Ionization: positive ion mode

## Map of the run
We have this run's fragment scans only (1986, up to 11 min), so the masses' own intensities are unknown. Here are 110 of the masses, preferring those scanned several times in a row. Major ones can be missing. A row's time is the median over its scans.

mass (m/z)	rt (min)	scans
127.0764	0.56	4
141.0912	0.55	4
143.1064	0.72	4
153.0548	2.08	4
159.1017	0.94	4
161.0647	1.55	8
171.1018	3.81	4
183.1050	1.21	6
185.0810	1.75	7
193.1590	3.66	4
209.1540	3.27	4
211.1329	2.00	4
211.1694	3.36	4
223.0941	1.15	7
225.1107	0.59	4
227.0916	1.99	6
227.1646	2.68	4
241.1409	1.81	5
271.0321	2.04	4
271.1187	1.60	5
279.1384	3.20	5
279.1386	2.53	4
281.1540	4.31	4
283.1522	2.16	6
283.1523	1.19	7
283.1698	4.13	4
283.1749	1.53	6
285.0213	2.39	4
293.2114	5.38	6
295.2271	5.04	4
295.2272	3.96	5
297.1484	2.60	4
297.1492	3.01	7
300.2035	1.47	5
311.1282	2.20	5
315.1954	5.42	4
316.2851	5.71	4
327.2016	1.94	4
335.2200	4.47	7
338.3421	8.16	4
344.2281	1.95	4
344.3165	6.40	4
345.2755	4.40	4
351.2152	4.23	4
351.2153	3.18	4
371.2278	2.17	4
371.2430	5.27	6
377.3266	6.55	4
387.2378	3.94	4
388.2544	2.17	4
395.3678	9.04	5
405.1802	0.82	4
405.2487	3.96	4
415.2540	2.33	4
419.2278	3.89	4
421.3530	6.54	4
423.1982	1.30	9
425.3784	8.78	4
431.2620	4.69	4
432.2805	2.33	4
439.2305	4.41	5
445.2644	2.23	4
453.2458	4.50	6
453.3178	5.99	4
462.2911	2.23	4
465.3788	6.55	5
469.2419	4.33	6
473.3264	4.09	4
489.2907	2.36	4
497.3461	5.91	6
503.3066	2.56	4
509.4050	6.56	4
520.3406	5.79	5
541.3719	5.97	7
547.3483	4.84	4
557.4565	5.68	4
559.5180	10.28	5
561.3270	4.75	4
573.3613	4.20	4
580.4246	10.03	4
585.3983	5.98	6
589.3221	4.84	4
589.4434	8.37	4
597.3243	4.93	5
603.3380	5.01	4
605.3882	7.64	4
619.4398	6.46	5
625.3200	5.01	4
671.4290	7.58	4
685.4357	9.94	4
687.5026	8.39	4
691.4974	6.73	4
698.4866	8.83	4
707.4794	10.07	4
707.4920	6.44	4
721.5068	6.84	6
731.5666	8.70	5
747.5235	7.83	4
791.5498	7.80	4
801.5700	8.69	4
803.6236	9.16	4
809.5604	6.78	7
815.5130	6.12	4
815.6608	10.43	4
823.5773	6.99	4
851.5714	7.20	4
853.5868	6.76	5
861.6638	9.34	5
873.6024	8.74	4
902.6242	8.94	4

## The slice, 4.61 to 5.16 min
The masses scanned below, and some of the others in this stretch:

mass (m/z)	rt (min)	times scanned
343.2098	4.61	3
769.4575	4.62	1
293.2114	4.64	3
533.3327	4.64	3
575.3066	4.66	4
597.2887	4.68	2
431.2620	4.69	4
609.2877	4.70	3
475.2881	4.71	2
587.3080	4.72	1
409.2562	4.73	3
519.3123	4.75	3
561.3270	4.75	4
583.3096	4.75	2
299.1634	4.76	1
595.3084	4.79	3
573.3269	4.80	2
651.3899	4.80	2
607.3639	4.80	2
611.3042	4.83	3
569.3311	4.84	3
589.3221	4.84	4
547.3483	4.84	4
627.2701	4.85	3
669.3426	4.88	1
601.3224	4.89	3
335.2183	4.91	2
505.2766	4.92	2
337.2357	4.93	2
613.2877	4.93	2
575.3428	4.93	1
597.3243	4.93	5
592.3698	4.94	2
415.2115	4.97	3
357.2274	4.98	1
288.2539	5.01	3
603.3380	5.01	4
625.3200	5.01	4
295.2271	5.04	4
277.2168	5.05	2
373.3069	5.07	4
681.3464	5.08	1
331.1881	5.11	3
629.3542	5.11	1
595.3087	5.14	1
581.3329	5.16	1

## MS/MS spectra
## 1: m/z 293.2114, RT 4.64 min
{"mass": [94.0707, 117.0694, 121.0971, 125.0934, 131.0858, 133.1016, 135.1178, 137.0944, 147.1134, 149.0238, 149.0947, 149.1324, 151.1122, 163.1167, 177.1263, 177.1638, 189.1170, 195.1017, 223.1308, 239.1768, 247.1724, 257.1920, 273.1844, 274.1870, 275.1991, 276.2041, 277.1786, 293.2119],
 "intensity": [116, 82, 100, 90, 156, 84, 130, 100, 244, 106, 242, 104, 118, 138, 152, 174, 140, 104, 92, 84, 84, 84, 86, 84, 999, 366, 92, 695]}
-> The ion is C18H29O3+.
Peak assignments:
293.2119 = C18H29O3+ (precursor)
277.1786 = C17H25O3+ (loss of CH4)
275.1991 = C18H27O2+ (loss of H2O)
195.1017 = C11H15O3+ (loss of C7H14)
177.1638 = C13H21+ (loss of C5H8O3)
177.1263 = C12H17O+ (loss of C6H12O2)
151.1122 = C10H15O+ (loss of C8H14O2)
149.1324 = C11H17+ (loss of C7H12O3)
133.1016 = C10H13+ (loss of C8H16O3)
131.0858 = C10H11+ (loss of C8H18O3)
117.0694 = C9H9+ (loss of C9H20O3)

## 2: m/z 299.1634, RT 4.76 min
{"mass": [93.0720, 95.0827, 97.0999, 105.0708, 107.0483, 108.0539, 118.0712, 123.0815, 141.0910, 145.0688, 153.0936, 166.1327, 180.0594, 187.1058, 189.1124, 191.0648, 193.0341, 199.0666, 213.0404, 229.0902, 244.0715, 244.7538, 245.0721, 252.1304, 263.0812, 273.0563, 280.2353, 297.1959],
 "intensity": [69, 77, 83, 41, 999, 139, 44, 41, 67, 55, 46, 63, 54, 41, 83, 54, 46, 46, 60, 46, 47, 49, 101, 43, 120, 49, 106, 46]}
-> The ion is C19H23O3+.
Peak assignments:
141.0910 = C8H13O2+ (loss of C11H10O)
107.0483 = C7H7O+ (loss of C12H16O2)

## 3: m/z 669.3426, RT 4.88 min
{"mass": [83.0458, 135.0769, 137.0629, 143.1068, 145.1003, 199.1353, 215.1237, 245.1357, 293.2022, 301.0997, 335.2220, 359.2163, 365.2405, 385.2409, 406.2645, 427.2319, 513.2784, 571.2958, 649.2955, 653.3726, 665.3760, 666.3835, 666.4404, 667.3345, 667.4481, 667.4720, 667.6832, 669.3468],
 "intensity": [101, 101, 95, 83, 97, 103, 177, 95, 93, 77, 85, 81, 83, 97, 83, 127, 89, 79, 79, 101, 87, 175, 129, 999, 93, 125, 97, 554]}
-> Low-mass fragments fit 145.1003 C11H13+, 143.1068 C8H15O2+.

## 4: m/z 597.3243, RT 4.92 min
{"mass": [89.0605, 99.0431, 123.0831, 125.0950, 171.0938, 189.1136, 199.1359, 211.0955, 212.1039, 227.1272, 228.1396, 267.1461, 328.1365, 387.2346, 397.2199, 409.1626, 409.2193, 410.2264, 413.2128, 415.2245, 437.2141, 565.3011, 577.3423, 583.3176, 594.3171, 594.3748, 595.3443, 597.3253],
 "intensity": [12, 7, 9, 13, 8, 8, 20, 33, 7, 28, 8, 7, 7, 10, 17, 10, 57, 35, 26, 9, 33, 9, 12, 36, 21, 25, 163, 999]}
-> The ion is C29H50NaO11+. A better scan would help confirm this.

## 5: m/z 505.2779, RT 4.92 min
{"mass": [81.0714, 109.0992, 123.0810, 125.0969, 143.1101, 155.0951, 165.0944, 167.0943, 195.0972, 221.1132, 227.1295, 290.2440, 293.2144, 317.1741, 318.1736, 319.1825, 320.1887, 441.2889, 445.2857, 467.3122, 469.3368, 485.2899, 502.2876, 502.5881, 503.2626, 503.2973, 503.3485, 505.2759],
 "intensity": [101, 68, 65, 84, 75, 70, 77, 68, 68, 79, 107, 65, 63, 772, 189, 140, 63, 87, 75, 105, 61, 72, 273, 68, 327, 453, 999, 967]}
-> Best ion formula, uncertain: C28H41O8+. A better scan would help confirm this.

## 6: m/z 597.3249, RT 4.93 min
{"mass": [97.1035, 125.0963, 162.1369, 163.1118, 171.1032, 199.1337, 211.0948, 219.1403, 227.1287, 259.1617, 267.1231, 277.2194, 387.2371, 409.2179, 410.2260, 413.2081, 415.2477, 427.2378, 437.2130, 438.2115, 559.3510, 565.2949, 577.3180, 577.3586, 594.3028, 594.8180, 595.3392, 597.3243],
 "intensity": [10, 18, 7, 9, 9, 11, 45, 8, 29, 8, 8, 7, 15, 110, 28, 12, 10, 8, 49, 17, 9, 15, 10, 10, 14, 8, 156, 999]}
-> Best ion formula, uncertain: C29H50NaO11+. This ion alone may not settle the call.

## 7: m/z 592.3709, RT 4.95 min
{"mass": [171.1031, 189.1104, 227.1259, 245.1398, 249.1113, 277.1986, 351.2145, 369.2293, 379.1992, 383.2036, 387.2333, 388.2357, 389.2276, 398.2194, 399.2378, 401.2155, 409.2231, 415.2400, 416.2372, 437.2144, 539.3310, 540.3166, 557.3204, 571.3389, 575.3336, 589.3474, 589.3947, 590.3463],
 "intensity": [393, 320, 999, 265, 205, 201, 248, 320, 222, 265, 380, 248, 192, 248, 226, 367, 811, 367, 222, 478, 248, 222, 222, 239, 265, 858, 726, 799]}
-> The ion is C29H54NO11+. A better scan would help confirm this.

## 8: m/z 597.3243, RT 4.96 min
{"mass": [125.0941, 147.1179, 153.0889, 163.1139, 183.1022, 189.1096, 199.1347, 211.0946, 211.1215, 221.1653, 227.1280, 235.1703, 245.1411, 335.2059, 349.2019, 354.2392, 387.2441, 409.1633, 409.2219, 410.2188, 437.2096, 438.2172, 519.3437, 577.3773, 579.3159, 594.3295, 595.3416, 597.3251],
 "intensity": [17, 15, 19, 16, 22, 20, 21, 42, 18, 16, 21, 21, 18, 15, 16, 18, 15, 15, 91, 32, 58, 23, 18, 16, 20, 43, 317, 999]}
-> The ion is C29H50NaO11+. A better scan would help confirm this.

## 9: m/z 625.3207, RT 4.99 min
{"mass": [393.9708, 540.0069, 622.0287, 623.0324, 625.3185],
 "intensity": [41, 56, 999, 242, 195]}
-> Best ion formula, uncertain: C30H50NaO12+. This ion alone may not settle the call. Much of the strong signal is not assigned to this ion.

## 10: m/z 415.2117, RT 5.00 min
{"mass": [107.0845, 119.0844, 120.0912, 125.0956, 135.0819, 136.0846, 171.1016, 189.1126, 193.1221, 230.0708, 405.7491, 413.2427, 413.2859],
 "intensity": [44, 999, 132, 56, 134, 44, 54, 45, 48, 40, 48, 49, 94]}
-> Ion C24H31O6+, likely [M+H]+ of C24H30O6; structure open.
Peak assignments:
193.1221 = C12H17O2+
189.1126 = C9H17O4+
171.1016 = C9H15O3+
125.0956 = C8H13O+
119.0844 = C9H11+
107.0845 = C8H11+

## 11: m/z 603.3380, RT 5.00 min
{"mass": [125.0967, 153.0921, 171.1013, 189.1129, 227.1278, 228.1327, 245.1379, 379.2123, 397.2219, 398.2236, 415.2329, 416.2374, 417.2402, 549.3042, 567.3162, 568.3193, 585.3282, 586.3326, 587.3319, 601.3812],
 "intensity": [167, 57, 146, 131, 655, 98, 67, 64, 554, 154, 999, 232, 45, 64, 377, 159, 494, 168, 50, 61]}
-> Best ion formula, uncertain: C30H51O12+.
Peak assignments:
585.3282 = C30H49O11+ (loss of H2O)
567.3162 = C30H47O10+ (loss of 2 H2O)
549.3042 = C30H45O9+ (loss of 3 H2O)
415.2329 = C21H35O8+ (loss of C9H16O4)
397.2219 = C21H33O7+
379.2123 = C21H31O6+
245.1379 = C12H21O5+
227.1278 = C12H19O4+
171.1013 = C9H15O3+
125.0967 = C8H13O+

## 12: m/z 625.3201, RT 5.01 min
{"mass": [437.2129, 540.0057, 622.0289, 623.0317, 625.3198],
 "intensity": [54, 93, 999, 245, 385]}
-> Best ion formula, uncertain: C30H50NaO12+. This ion alone may not settle the call. Much of the strong signal is not assigned to this ion.

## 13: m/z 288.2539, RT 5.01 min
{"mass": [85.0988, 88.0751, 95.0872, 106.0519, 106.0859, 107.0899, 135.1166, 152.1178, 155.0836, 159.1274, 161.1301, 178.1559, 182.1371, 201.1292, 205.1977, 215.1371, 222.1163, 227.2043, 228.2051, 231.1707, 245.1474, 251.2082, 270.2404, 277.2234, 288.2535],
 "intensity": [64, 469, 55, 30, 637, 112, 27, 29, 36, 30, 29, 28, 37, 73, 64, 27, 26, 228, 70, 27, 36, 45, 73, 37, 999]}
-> [M+H]+ of C16H33NO3; a weak lead is Lauryl diethanolamide, CCCCCCCCCCCC(=O)N(CCO)CCO or something close to it. A better scan would help confirm this.
Peak assignments:
288.2535 = C16H34NO3+ (precursor)
135.1166 = C10H15+
106.0859 = C4H12NO2+ (loss of C12H22O)
88.0751 = C4H10NO+

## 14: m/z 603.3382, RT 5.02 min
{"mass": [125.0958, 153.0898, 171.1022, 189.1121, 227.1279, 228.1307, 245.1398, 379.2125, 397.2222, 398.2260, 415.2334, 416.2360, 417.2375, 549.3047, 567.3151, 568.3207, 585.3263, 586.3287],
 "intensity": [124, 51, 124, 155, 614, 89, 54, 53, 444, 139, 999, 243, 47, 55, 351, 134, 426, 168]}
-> Best ion formula, uncertain: C30H51O12+.
Peak assignments:
585.3263 = C30H49O11+ (loss of H2O)
567.3151 = C30H47O10+ (loss of 2 H2O)
549.3047 = C30H45O9+ (loss of 3 H2O)
415.2334 = C21H35O8+ (loss of C9H16O4)
397.2222 = C21H33O7+
379.2125 = C21H31O6+
227.1279 = C12H19O4+
189.1121 = C9H17O4+
171.1022 = C9H15O3+
153.0898 = C9H13O2+
125.0958 = C8H13O+

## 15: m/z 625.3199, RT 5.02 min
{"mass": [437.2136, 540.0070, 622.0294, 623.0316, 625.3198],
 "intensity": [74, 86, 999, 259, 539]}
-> Best ion formula, uncertain: C30H50NaO12+. This ion alone may not settle the call. Much of the strong signal is not assigned to this ion.

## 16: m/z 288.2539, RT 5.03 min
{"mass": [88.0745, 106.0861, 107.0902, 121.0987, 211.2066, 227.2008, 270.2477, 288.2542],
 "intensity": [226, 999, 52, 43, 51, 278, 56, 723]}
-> [M+H]+ of C16H33NO3; a weak lead is Lauryl diethanolamide, CCCCCCCCCCCC(=O)N(CCO)CCO or something close to it. A better scan would help confirm this.
Peak assignments:
288.2542 = C16H34NO3+ (precursor)
227.2008 = C14H27O2+ (loss of C2H7NO)
106.0861 = C4H12NO2+ (loss of C12H22O)

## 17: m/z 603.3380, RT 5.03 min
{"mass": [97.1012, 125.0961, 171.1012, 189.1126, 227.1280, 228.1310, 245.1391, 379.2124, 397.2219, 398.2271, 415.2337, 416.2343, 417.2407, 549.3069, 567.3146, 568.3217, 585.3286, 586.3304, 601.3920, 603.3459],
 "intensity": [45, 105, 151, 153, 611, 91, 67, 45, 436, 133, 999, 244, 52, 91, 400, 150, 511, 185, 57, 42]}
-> Best ion formula, uncertain: C30H51O12+.
Peak assignments:
568.3217 = C30H48O10+•
567.3146 = C30H47O10+ (loss of 2 H2O)
549.3069 = C30H45O9+ (loss of 3 H2O)
415.2337 = C21H35O8+ (loss of C9H16O4)
397.2219 = C21H33O7+
379.2124 = C21H31O6+
227.1280 = C12H19O4+
189.1126 = C9H17O4+
171.1012 = C9H15O3+
125.0961 = C8H13O+
97.1012 = C7H13+

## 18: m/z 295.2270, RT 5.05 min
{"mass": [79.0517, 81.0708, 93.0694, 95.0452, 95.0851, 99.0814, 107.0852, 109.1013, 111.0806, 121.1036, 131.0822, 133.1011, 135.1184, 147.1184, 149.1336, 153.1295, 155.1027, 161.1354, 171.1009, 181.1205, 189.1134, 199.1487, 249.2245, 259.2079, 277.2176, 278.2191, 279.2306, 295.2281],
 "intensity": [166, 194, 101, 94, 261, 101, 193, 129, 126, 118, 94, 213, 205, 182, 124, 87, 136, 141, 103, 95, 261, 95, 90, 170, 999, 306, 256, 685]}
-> Low-mass fragments fit 133.1011 C10H13+, 111.0806 C7H11O+, 109.1013 C8H13+, 107.0852 C8H11+, 95.0851 C7H11+, 93.0694 C7H9+.

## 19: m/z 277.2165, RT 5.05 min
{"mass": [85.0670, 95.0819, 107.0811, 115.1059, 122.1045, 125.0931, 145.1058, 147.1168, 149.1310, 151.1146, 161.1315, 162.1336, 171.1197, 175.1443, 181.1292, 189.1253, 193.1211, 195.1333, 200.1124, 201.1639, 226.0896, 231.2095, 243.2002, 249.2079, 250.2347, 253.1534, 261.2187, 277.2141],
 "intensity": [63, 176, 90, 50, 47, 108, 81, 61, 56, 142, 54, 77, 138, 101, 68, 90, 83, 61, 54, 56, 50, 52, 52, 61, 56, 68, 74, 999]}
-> Best ion formula, uncertain: C18H29O2+.

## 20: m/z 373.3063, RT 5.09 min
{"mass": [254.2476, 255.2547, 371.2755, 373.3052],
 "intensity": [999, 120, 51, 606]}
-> Tentative formulas, best first: C20H41N2O4+, score 0.13.

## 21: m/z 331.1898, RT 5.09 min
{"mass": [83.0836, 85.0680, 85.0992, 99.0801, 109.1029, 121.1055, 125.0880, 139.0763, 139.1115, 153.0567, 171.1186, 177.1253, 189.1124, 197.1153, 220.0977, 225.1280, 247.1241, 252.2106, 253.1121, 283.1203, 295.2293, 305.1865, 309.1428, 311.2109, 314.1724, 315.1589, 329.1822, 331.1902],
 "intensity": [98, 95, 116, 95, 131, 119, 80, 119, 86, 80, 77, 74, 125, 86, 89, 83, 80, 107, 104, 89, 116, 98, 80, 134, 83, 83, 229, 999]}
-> Best ion formula, uncertain: C20H27O4+. A better scan would help confirm this.

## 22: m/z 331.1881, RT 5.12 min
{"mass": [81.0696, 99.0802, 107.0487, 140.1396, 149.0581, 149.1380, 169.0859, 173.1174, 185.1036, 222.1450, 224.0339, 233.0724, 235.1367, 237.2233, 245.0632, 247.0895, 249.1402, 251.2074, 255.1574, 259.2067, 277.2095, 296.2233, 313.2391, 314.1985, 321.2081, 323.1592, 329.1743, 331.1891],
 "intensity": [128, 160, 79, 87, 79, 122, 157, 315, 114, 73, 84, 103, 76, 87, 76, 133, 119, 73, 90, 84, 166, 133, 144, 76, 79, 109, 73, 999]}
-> Best ion formula, uncertain: C18H28NaO4+.

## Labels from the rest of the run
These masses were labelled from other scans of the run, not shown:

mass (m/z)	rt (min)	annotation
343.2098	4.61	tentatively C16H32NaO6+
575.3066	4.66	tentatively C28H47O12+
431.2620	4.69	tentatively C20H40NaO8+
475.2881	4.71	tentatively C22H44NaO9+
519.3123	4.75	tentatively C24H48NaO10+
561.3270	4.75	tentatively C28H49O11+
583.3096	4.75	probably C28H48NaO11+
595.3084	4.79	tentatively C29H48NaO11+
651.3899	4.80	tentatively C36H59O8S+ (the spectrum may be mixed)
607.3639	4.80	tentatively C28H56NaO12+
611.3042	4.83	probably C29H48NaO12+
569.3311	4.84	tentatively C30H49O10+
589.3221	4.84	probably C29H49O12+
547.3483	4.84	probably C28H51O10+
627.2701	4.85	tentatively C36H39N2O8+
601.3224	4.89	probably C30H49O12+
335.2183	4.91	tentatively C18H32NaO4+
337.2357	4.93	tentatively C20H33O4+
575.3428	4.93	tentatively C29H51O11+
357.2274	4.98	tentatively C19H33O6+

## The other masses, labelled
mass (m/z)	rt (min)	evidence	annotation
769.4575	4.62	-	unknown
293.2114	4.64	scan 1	C18H29O3+
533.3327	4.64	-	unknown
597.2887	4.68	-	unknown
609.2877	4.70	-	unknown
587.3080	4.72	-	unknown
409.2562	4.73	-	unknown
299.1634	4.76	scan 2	C19H23O3+
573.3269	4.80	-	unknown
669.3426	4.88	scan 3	unknown
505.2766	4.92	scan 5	tentatively C28H41O8+
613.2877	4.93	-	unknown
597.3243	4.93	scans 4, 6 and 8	probably C29H50NaO11+
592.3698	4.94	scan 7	probably C29H54NO11+
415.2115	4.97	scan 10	probably C24H30O6 [M+H]+
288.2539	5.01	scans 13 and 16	tentatively Lauryl diethanolamide or an isomer, C16H33NO3 [M+H]+, usually a lab contaminant
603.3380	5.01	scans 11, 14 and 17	tentatively C30H51O12+
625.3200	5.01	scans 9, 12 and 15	tentatively C30H50NaO12+ (the spectrum may be mixed)
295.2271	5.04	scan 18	unknown
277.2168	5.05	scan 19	tentatively C18H29O2+
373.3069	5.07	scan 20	unknown
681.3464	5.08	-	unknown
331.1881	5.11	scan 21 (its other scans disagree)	tentatively C20H27O4+
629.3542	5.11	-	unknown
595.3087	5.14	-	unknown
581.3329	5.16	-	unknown